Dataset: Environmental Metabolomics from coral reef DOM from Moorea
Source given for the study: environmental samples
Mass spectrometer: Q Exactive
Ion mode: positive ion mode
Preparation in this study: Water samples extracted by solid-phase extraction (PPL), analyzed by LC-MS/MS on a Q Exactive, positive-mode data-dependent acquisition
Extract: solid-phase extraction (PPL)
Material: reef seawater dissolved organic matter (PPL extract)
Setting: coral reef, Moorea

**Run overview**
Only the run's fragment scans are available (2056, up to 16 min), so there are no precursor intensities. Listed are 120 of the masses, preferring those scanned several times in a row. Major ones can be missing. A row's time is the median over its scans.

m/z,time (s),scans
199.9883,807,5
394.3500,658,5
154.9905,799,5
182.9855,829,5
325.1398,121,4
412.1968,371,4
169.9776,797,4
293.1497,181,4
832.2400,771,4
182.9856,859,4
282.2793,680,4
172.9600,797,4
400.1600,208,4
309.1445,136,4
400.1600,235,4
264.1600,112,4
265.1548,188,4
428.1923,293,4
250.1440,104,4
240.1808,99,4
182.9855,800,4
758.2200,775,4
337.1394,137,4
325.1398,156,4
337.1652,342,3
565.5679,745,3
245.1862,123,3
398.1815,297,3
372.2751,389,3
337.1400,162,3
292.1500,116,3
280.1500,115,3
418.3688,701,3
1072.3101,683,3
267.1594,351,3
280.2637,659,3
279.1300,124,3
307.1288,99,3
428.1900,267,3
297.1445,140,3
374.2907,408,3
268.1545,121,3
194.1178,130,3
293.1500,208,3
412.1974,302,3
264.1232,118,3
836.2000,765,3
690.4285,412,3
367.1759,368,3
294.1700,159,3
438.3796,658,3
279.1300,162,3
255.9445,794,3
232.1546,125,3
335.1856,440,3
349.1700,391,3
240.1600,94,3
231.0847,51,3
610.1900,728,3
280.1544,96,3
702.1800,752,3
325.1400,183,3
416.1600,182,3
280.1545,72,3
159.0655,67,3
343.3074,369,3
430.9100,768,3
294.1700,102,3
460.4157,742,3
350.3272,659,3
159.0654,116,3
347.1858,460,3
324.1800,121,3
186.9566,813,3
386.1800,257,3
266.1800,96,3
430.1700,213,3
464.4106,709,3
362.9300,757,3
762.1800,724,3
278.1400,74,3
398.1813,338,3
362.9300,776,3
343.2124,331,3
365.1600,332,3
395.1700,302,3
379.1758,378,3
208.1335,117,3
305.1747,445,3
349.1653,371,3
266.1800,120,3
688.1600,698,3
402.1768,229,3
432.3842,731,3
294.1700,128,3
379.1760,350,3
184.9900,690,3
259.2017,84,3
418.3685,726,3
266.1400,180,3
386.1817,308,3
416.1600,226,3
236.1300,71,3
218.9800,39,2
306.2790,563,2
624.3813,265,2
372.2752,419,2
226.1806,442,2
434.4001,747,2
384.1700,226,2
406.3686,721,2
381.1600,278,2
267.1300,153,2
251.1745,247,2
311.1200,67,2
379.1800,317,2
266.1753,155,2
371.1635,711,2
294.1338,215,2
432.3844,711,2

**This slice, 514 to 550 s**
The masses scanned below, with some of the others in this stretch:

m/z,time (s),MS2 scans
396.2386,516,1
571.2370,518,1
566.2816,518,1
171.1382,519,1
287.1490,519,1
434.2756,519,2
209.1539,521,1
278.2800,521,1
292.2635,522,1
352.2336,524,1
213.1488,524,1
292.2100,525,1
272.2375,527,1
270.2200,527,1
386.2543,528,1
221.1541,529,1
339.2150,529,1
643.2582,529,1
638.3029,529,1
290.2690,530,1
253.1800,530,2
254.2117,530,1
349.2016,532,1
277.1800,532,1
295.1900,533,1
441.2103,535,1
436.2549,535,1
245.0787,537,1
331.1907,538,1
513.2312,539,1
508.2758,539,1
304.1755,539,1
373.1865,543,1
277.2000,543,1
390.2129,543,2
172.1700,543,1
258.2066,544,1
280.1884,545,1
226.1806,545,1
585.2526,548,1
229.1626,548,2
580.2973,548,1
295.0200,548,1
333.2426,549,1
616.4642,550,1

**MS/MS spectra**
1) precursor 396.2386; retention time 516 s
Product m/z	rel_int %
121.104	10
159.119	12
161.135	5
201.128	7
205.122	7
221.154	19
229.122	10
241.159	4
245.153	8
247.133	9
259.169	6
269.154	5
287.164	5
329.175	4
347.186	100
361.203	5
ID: C21H34NO6+; most likely C21H30O6 as [M+NH4]+. No structure assigned. Confidence 0.99.
Assigned peaks: 347.186 C20H27O5+ | 329.175 C20H25O4+ | 287.164 C18H23O3+ | 269.154 C18H21O2+ | 259.169 C17H23O2+ | 247.133 C15H19O3+ | 245.153 C16H21O2+ | 221.154 C14H21O2+ | 205.122 C13H17O2+ | 201.128 C14H17O+

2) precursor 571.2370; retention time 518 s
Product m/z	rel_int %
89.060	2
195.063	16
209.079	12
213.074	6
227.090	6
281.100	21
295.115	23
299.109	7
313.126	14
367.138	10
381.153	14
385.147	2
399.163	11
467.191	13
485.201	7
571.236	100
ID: C25H40NaO13+; most likely C25H40O13 as [M+Na]+. No structure assigned. Confidence 0.99. Likely class: Carboxylic acids and derivatives.
Possible structures for C25H40O13 [M+Na]+ (probability): COC(=O)CC(C)OC(=O)CC(C)OC(=O)CC(C)OC(=O)CC(C)OC(=O)CC(C)OC(=O)CC(C)O (in silico): 8% | CCC(O)C(=O)OC(CC)C(=O)OC(CC)C(=O)OC(CC)C(=O)OC(CC)C(=O)OC(CC)C(=O)OC: 5% | not listed: 87%
Assigned peaks: 571.236 C25H40NaO13+ precursor | 485.201 C21H34NaO11+ (loss of C4H6O2) | 399.163 C17H28NaO9+ | 385.147 C16H26NaO9+ | 381.153 C17H26NaO8+ | 367.138 C16H24NaO8+ | 313.126 C13H22NaO7+ | 295.115 C13H20NaO6+ | 281.100 C12H18NaO6+ | 227.090 C9H16NaO5+ | 213.074 C8H14NaO5+ | 209.079 C9H14NaO4+ | 195.063 C8H12NaO4+ | 89.060 C4H9O2+

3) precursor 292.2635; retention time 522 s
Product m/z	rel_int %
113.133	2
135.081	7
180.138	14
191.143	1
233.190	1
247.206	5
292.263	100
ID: C19H34NO+; most likely C19H33NO as [M+H]+. No structure assigned. Confidence 0.98. Likely class: Benzene and substituted derivatives.
Assigned peaks: 292.263 C19H34NO+ precursor | 247.206 C17H27O+ (loss of C2H7N) | 233.190 C16H25O+ (loss of C3H9N) | 191.143 C13H19O+ | 180.138 C11H18NO+ | 135.081 C9H11O+ | 113.133 C8H17+

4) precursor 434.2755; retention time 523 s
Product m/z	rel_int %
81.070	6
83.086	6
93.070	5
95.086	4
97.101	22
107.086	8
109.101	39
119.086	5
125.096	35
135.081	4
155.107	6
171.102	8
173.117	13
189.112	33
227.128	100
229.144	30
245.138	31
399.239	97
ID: C21H40NO8+; most likely C21H36O8 as [M+NH4]+. No structure assigned. Confidence 0.98.
Assigned peaks: 399.239 C21H35O7+ (loss of H2O + NH3) | 245.138 C12H21O5+ | 229.144 C12H21O4+ | 227.128 C12H19O4+ | 189.112 C9H17O4+ | 173.117 C9H17O3+ | 171.102 C9H15O3+ | 155.107 C9H15O2+ | 135.081 C9H11O+ | 125.096 C8H13O+ | 119.086 C9H11+ | 109.101 C8H13+ | 107.086 C8H11+ | 97.101 C7H13+ | 95.086 C7H11+ | 93.070 C7H9+ | 83.086 C6H11+ | 81.070 C6H9+

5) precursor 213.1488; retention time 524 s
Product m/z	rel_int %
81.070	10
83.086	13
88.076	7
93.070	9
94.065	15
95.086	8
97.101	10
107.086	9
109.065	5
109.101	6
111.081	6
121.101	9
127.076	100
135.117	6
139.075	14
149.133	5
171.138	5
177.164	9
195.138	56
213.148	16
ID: Ion formula C12H21O3+; adduct and structure open. Confidence 1.00.
Assigned peaks: 213.148 C12H21O3+ precursor | 195.138 C12H19O2+ (loss of H2O) | 171.138 C10H19O2+ (loss of C2H2O) | 149.133 C11H17+ (loss of CH2O2 + H2O) | 139.075 C8H11O2+ (loss of C4H10O) | 135.117 C10H15+ (loss of C2H6O3) | 127.076 C7H11O2+ (loss of C5H10O) | 121.101 C9H13+ (loss of C3H8O3) | 111.081 C7H11O+ | 109.101 C8H13+ | 109.065 C7H9O+ | 107.086 C8H11+ | 97.101 C7H13+ | 95.086 C7H11+ | 93.070 C7H9+ | 83.086 C6H11+ | 81.070 C6H9+

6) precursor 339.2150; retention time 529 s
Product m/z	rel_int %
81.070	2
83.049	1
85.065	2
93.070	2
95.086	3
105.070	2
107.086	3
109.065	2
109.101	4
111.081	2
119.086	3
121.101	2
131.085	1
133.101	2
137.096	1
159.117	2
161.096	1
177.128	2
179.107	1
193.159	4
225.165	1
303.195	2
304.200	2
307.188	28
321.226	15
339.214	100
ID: C17H32NaO5+; most likely C17H32O5 as [M+Na]+. No structure assigned. This ion alone may not settle the call. Confidence 0.73.
Assigned peaks: 339.214 C17H32NaO5+ precursor | 307.188 C16H28NaO4+ (loss of CH4O) | 193.159 C13H21O+ | 179.107 C11H15O2+ | 177.128 C12H17O+ | 161.096 C11H13O+ | 159.117 C12H15+ | 137.096 C9H13O+ | 133.101 C10H13+ | 131.085 C10H11+ | 121.101 C9H13+ | 119.086 C9H11+ | 111.081 C7H11O+ | 109.101 C8H13+ | 109.065 C7H9O+ | 107.086 C8H11+ | 105.070 C8H9+ | 95.086 C7H11+ | 93.070 C7H9+ | 85.065 C5H9O+ | 83.049 C5H7O+ | 81.070 C6H9+

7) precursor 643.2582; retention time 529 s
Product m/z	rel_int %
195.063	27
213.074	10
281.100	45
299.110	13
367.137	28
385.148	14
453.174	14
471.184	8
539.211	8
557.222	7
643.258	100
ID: Likely CC(O)CC(=O)OC(C)CC(=O)OC(C)CC(=O)OC(C)CC(=O)OC(C)CC(=O)OC(C)CC(=O)OC(C)CC(=O)O (C28H44O15, [M+Na]+). Confidence 0.80. Likely class: Carboxylic acids and derivatives.
Possible structures for C28H44O15 [M+Na]+ (probability): CC(O)CC(=O)OC(C)CC(=O)OC(C)CC(=O)OC(C)CC(=O)OC(C)CC(=O)OC(C)CC(=O)OC(C)CC(=O)O: 80% | not listed: 20%
Assigned peaks: 643.258 C28H44NaO15+ precursor | 557.222 C24H38NaO13+ (loss of C4H6O2) | 539.211 C24H36NaO12+ | 471.184 C20H32NaO11+ | 453.174 C20H30NaO10+ | 385.148 C16H26NaO9+ | 367.137 C16H24NaO8+ | 299.110 C12H20NaO7+ | 281.100 C12H18NaO6+ | 213.074 C8H14NaO5+ | 195.063 C8H12NaO4+

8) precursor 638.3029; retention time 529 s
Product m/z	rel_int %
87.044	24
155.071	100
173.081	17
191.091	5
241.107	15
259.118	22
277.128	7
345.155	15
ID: Elutes with scan 7, and the two masses fit one molecule, C28H44O15, as [M+Na]+ there and [M+NH4]+ here. Likely CC(O)CC(=O)OC(C)CC(=O)OC(C)CC(=O)OC(C)CC(=O)OC(C)CC(=O)OC(C)CC(=O)OC(C)CC(=O)O (C28H44O15, [M+NH4]+). Confidence 0.75. Likely class: Carboxylic acids and derivatives.
Possible structures for C28H44O15 [M+NH4]+ (probability): CC(O)CC(=O)OC(C)CC(=O)OC(C)CC(=O)OC(C)CC(=O)OC(C)CC(=O)OC(C)CC(=O)OC(C)CC(=O)O: 75% | not listed: 25%
Assigned peaks: 345.155 C16H25O8+ | 277.128 C12H21O7+ | 259.118 C12H19O6+ | 241.107 C12H17O5+ | 191.091 C8H15O5+ | 173.081 C8H13O4+ | 155.071 C8H11O3+ | 87.044 C4H7O2+

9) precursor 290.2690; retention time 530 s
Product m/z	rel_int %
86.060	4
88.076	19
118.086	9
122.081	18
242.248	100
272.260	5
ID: Ion formula C16H36NO3+; adduct and structure open. Confidence 0.99. Likely class: Organonitrogen compounds.
Assigned peaks: 242.248 C15H32NO+ (loss of CH4O2) | 122.081 C4H12NO3+ | 118.086 C5H12NO2+ | 88.076 C4H10NO+ | 86.060 C4H8NO+

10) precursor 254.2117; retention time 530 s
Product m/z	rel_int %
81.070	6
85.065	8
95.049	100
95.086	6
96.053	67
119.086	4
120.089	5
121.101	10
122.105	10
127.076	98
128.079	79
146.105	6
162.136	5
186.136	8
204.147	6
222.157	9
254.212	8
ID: Ion formula C15H28NO2+; adduct and structure open. Confidence 1.00.
Assigned peaks: 254.212 C15H28NO2+ precursor | 127.076 C7H11O2+ | 121.101 C9H13+ | 119.086 C9H11+ | 95.086 C7H11+ | 95.049 C6H7O+ | 85.065 C5H9O+ | 81.070 C6H9+

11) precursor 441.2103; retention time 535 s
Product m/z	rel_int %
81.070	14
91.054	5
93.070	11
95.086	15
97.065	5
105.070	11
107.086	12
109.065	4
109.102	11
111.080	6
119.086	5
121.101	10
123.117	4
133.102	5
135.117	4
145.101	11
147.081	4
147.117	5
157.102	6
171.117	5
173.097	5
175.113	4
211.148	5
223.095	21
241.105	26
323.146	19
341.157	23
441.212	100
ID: C20H34NaO9+; most likely C20H34O9 as [M+Na]+. No structure assigned. This ion alone may not settle the call. Confidence 0.90.
Assigned peaks: 441.212 C20H34NaO9+ precursor | 341.157 C15H26NaO7+ | 323.146 C15H24NaO6+ | 241.105 C10H18NaO5+ | 223.095 C10H16NaO4+ | 211.148 C16H19+ | 175.113 C12H15O+ | 173.097 C12H13O+ | 171.117 C13H15+ | 157.102 C12H13+ | 147.117 C11H15+ | 147.081 C10H11O+ | 145.101 C11H13+ | 135.117 C10H15+ | 133.102 C10H13+ | 123.117 C9H15+ | 121.101 C9H13+ | 119.086 C9H11+ | 111.080 C7H11O+ | 109.102 C8H13+ | 109.065 C7H9O+ | 107.086 C8H11+ | 105.070 C8H9+ | 97.065 C6H9O+ | 95.086 C7H11+ | 93.070 C7H9+ | 91.054 C7H7+ | 81.070 C6H9+

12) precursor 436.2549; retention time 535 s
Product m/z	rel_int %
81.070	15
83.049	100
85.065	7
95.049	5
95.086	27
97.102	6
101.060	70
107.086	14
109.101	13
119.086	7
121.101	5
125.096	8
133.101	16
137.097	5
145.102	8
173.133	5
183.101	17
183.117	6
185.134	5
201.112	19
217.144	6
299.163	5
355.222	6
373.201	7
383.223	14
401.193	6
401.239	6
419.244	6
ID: Comes out with scan 11, and together they fit one molecule, C20H34O9, as [M+Na]+ there and [M+NH4]+ here. So this ion is probably C20H38NO9+.
Assigned peaks: 217.144 C11H21O4+ | 201.112 C10H17O4+ | 183.117 C14H15+ | 183.101 C10H15O3+ | 173.133 C13H17+ | 145.102 C11H13+ | 137.097 C9H13O+ | 133.101 C10H13+ | 125.096 C8H13O+ | 121.101 C9H13+ | 119.086 C9H11+ | 109.101 C8H13+ | 107.086 C8H11+ | 101.060 C5H9O2+ | 97.102 C7H13+ | 95.086 C7H11+ | 95.049 C6H7O+ | 85.065 C5H9O+ | 83.049 C5H7O+ | 81.070 C6H9+

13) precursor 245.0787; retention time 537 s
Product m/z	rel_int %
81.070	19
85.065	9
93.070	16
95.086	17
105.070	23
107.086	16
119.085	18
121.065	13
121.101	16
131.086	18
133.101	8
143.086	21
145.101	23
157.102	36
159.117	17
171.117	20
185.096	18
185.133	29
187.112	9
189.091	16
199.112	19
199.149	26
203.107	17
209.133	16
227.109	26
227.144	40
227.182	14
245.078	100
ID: Best ion formula, uncertain: C12H14NaO4+. Confidence 0.85.
Assigned peaks: 245.078 C12H14NaO4+ precursor | 143.086 C11H11+ | 133.101 C10H13+ | 131.086 C10H11+ | 121.101 C9H13+ | 121.065 C8H9O+ | 119.085 C9H11+ | 107.086 C8H11+ | 105.070 C8H9+ | 95.086 C7H11+ | 93.070 C7H9+ | 85.065 C5H9O+ | 81.070 C6H9+

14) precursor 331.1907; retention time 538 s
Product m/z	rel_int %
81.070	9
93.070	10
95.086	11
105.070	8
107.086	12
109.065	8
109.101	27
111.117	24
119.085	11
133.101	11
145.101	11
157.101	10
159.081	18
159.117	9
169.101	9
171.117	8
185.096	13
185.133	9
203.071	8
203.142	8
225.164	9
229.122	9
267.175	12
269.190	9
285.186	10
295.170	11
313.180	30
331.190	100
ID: Ion formula C20H27O4+; adduct and structure open. Confidence 1.00.
Assigned peaks: 331.190 C20H27O4+ precursor | 313.180 C20H25O3+ (loss of H2O) | 295.170 C20H23O2+ (loss of 2 H2O) | 269.190 C19H25O+ (loss of CH2O3) | 267.175 C19H23O+ (loss of CH2O2 + H2O) | 229.122 C15H17O2+ | 225.164 C17H21+ | 203.142 C14H19O+ | 203.071 C12H11O3+ | 185.133 C14H17+ | 185.096 C13H13O+ | 171.117 C13H15+ | 169.101 C13H13+ | 159.117 C12H15+ | 159.081 C11H11O+ | 157.101 C12H13+ | 145.101 C11H13+ | 133.101 C10H13+ | 119.085 C9H11+ | 111.117 C8H15+ | 109.101 C8H13+ | 109.065 C7H9O+ | 107.086 C8H11+ | 105.070 C8H9+ | 95.086 C7H11+ | 93.070 C7H9+ | 81.070 C6H9+

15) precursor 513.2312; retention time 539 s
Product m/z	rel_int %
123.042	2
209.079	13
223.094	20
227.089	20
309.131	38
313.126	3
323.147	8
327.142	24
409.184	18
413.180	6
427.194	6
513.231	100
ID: C23H38NaO11+; most likely C23H38O11 as [M+Na]+. No structure assigned. Confidence 0.93.
Assigned peaks: 513.231 C23H38NaO11+ precursor | 427.194 C19H32NaO9+ (loss of C4H6O2) | 413.180 C18H30NaO9+ | 409.184 C19H30NaO8+ | 327.142 C14H24NaO7+ | 323.147 C15H24NaO6+ | 313.126 C13H22NaO7+ | 309.131 C14H22NaO6+ | 227.089 C9H16NaO5+ | 223.094 C10H16NaO4+ | 209.079 C9H14NaO4+ | 123.042 C5H8NaO2+

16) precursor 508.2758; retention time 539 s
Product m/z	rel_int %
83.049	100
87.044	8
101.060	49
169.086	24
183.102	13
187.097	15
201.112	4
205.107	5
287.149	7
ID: Appears at about the same time as scan 15, and the two masses fit one molecule, C23H38O11, as [M+Na]+ there and [M+NH4]+ here. So this ion is probably C23H42NO11+.
Assigned peaks: 287.149 C14H23O6+ | 205.107 C9H17O5+ | 201.112 C10H17O4+ | 187.097 C9H15O4+ | 183.102 C10H15O3+ | 169.086 C9H13O3+ | 101.060 C5H9O2+ | 87.044 C4H7O2+ | 83.049 C5H7O+

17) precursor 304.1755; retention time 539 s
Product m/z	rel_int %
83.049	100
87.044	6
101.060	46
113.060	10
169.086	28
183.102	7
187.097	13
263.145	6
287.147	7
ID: C14H26NO6+; most likely C14H22O6 as [M+NH4]+. No structure assigned. Confidence 0.98.
Assigned peaks: 187.097 C9H15O4+ | 183.102 C10H15O3+ | 169.086 C9H13O3+ | 113.060 C6H9O2+ | 101.060 C5H9O2+ | 87.044 C4H7O2+ | 83.049 C5H7O+

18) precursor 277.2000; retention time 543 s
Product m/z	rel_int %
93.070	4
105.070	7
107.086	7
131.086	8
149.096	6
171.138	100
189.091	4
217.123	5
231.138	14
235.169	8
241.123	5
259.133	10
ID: C14H29O5+; most likely C14H28O5 as [M+H]+. No structure assigned. Confidence 0.98.
Possible structures for C14H28O5 [M+H]+ (probability): 2-[2-(2-hydroxyethoxy)ethoxy]ethyl octanoate, CCCCCCCC(=O)OCCOCCOCCO: 18% | not listed: 82%
Assigned peaks: 171.138 C10H19O2+ | 149.096 C10H13O+ | 131.086 C10H11+ | 107.086 C8H11+ | 105.070 C8H9+ | 93.070 C7H9+

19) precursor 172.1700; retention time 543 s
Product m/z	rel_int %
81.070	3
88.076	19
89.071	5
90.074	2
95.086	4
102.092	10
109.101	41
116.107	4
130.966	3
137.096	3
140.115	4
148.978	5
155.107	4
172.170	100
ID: C10H22NO+; most likely C10H21NO as [M+H]+. No structure assigned. A better scan would help confirm this. Confidence 0.81.
Assigned peaks: 172.170 C10H22NO+ precursor | 116.107 C6H14NO+ (loss of C4H8) | 109.101 C8H13+ | 102.092 C5H12NO+ (loss of C5H10) | 95.086 C7H11+ | 88.076 C4H10NO+ (loss of C6H12) | 81.070 C6H9+

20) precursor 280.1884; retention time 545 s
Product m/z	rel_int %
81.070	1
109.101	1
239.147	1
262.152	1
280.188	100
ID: Ion formula C14H27NNaO3+; adduct and structure open. This ion alone may not settle the call. Confidence 0.98.
Assigned peaks: 280.188 C14H27NNaO3+ precursor | 109.101 C8H13+ | 81.070 C6H9+

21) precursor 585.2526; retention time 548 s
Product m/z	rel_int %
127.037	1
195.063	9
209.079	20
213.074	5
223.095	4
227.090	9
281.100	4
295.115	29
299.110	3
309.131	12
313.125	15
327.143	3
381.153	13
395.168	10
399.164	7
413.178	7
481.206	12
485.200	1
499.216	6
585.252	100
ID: C26H42NaO13+; most likely C26H42O13 as [M+Na]+. No structure assigned. Confidence 0.99.
Assigned peaks: 585.252 C26H42NaO13+ precursor | 499.216 C22H36NaO11+ (loss of C4H6O2) | 485.200 C21H34NaO11+ | 481.206 C22H34NaO10+ | 413.178 C18H30NaO9+ | 399.164 C17H28NaO9+ | 395.168 C18H28NaO8+ | 381.153 C17H26NaO8+ | 327.143 C14H24NaO7+ | 313.125 C13H22NaO7+ | 309.131 C14H22NaO6+ | 299.110 C12H20NaO7+ | 295.115 C13H20NaO6+ | 281.100 C12H18NaO6+ | 227.090 C9H16NaO5+ | 223.095 C10H16NaO4+ | 213.074 C8H14NaO5+ | 209.079 C9H14NaO4+ | 195.063 C8H12NaO4+ | 127.037 C4H8NaO3+

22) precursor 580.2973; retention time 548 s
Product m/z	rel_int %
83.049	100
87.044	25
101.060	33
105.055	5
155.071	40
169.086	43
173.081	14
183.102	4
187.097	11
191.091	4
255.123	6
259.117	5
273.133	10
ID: Appears at about the same time as scan 21, and together they fit one molecule, C26H42O13, as [M+Na]+ there and [M+NH4]+ here. The ion is then C26H46NO13+.
Assigned peaks: 273.133 C13H21O6+ | 259.117 C12H19O6+ | 255.123 C13H19O5+ | 191.091 C8H15O5+ | 187.097 C9H15O4+ | 183.102 C10H15O3+ | 173.081 C8H13O4+ | 169.086 C9H13O3+ | 155.071 C8H11O3+ | 105.055 C4H9O3+ | 101.060 C5H9O2+ | 87.044 C4H7O2+ | 83.049 C5H7O+

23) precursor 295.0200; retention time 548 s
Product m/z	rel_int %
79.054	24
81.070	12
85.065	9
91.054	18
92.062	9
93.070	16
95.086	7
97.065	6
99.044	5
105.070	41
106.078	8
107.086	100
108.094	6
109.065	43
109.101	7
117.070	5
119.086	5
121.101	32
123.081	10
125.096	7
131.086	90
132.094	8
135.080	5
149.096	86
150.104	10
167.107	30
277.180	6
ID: Low-mass fragments fit 109.065 C7H9O+, 99.044 C5H7O2+, 97.065 C6H9O+, 93.070 C7H9+, 91.054 C7H7+, 85.065 C5H9O+, 81.070 C6H9+, 79.054 C6H7+.

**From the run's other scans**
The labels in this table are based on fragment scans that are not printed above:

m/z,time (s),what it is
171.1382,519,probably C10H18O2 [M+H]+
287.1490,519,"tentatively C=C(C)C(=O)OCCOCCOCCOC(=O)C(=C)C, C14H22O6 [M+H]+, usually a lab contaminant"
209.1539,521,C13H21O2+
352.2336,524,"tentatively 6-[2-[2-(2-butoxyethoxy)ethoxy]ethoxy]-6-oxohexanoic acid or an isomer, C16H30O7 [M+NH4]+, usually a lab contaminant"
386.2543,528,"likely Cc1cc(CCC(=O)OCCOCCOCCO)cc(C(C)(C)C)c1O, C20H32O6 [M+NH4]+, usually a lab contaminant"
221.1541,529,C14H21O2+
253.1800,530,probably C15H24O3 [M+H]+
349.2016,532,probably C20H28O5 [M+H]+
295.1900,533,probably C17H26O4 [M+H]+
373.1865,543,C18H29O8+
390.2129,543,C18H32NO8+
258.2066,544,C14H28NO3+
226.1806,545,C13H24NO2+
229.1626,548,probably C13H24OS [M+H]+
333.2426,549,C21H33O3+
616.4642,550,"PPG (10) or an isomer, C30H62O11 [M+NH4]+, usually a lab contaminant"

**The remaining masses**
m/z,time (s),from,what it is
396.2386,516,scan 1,probably C21H30O6 [M+NH4]+
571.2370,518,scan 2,probably C25H40O13 [M+Na]+
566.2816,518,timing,probably [M+NH4]+ of the molecule that gives 571.2370 (C25H40O13)
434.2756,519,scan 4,probably C21H36O8 [M+NH4]+
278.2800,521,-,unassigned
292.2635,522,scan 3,probably C19H33NO [M+H]+
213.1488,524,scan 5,C12H21O3+
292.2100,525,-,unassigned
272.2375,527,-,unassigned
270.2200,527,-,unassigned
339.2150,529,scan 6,probably C17H32O5 [M+Na]+
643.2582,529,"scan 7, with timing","probably [M+Na]+ of the molecule that gives 638.3029 (C28H44O15), usually a lab contaminant"
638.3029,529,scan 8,"likely CC(O)CC(=O)OC(C)CC(=O)OC(C)CC(=O)OC(C)CC(=O)OC(C)CC(=O)OC(C)CC(=O)OC(C)CC(=O)O, C28H44O15 [M+NH4]+, usually a lab contaminant"
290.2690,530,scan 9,C16H36NO3+
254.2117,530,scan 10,C15H28NO2+
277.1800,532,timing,probably [M+H-H2O]+ of the molecule that gives 295.1900 (C17H26O4)
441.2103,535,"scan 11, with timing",probably [M+Na]+ of the molecule that gives 436.2549 (C20H34O9)
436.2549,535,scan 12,probably C20H34O9 [M+NH4]+
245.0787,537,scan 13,tentatively C12H14NaO4+
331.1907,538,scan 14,C20H27O4+
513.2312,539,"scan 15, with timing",probably [M+Na]+ of the molecule that gives 508.2758 (C23H38O11)
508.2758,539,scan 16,probably C23H38O11 [M+NH4]+
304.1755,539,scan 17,probably C14H22O6 [M+NH4]+
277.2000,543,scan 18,probably C14H28O5 [M+H]+
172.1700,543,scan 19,probably C10H21NO [M+H]+
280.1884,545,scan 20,probably C14H27NNaO3+
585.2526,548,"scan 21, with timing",probably [M+Na]+ of the molecule that gives 580.2973 (C26H42O13)
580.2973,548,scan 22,probably C26H42O13 [M+NH4]+
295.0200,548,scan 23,unassigned

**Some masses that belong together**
- At 518 s, 2 masses probably come from one molecule, C25H40O13: 571.2370 [M+Na]+ and 566.2816 [M+NH4]+.
- At 529 s, 2 masses probably come from one molecule, likely CC(O)CC(=O)OC(C)CC(=O)OC(C)CC(=O)OC(C)CC(=O)OC(C)CC(=O)OC(C)CC(=O)OC(C)CC(=O)O (C28H44O15), usually a lab contaminant: 638.3029 [M+NH4]+ and 643.2582 [M+Na]+.
- At 533 s, 2 masses probably come from one molecule, C17H26O4: 295.1900 [M+H]+ and 277.1800 [M+H-H2O]+.
- At 535 s, 2 masses probably come from one molecule, C20H34O9: 436.2549 [M+NH4]+ and 441.2103 [M+Na]+.
- At 539 s, 2 masses probably come from one molecule, C23H38O11: 508.2758 [M+NH4]+ and 513.2312 [M+Na]+.
- At 548 s, 2 masses probably come from one molecule, C26H42O13: 580.2973 [M+NH4]+ and 585.2526 [M+Na]+.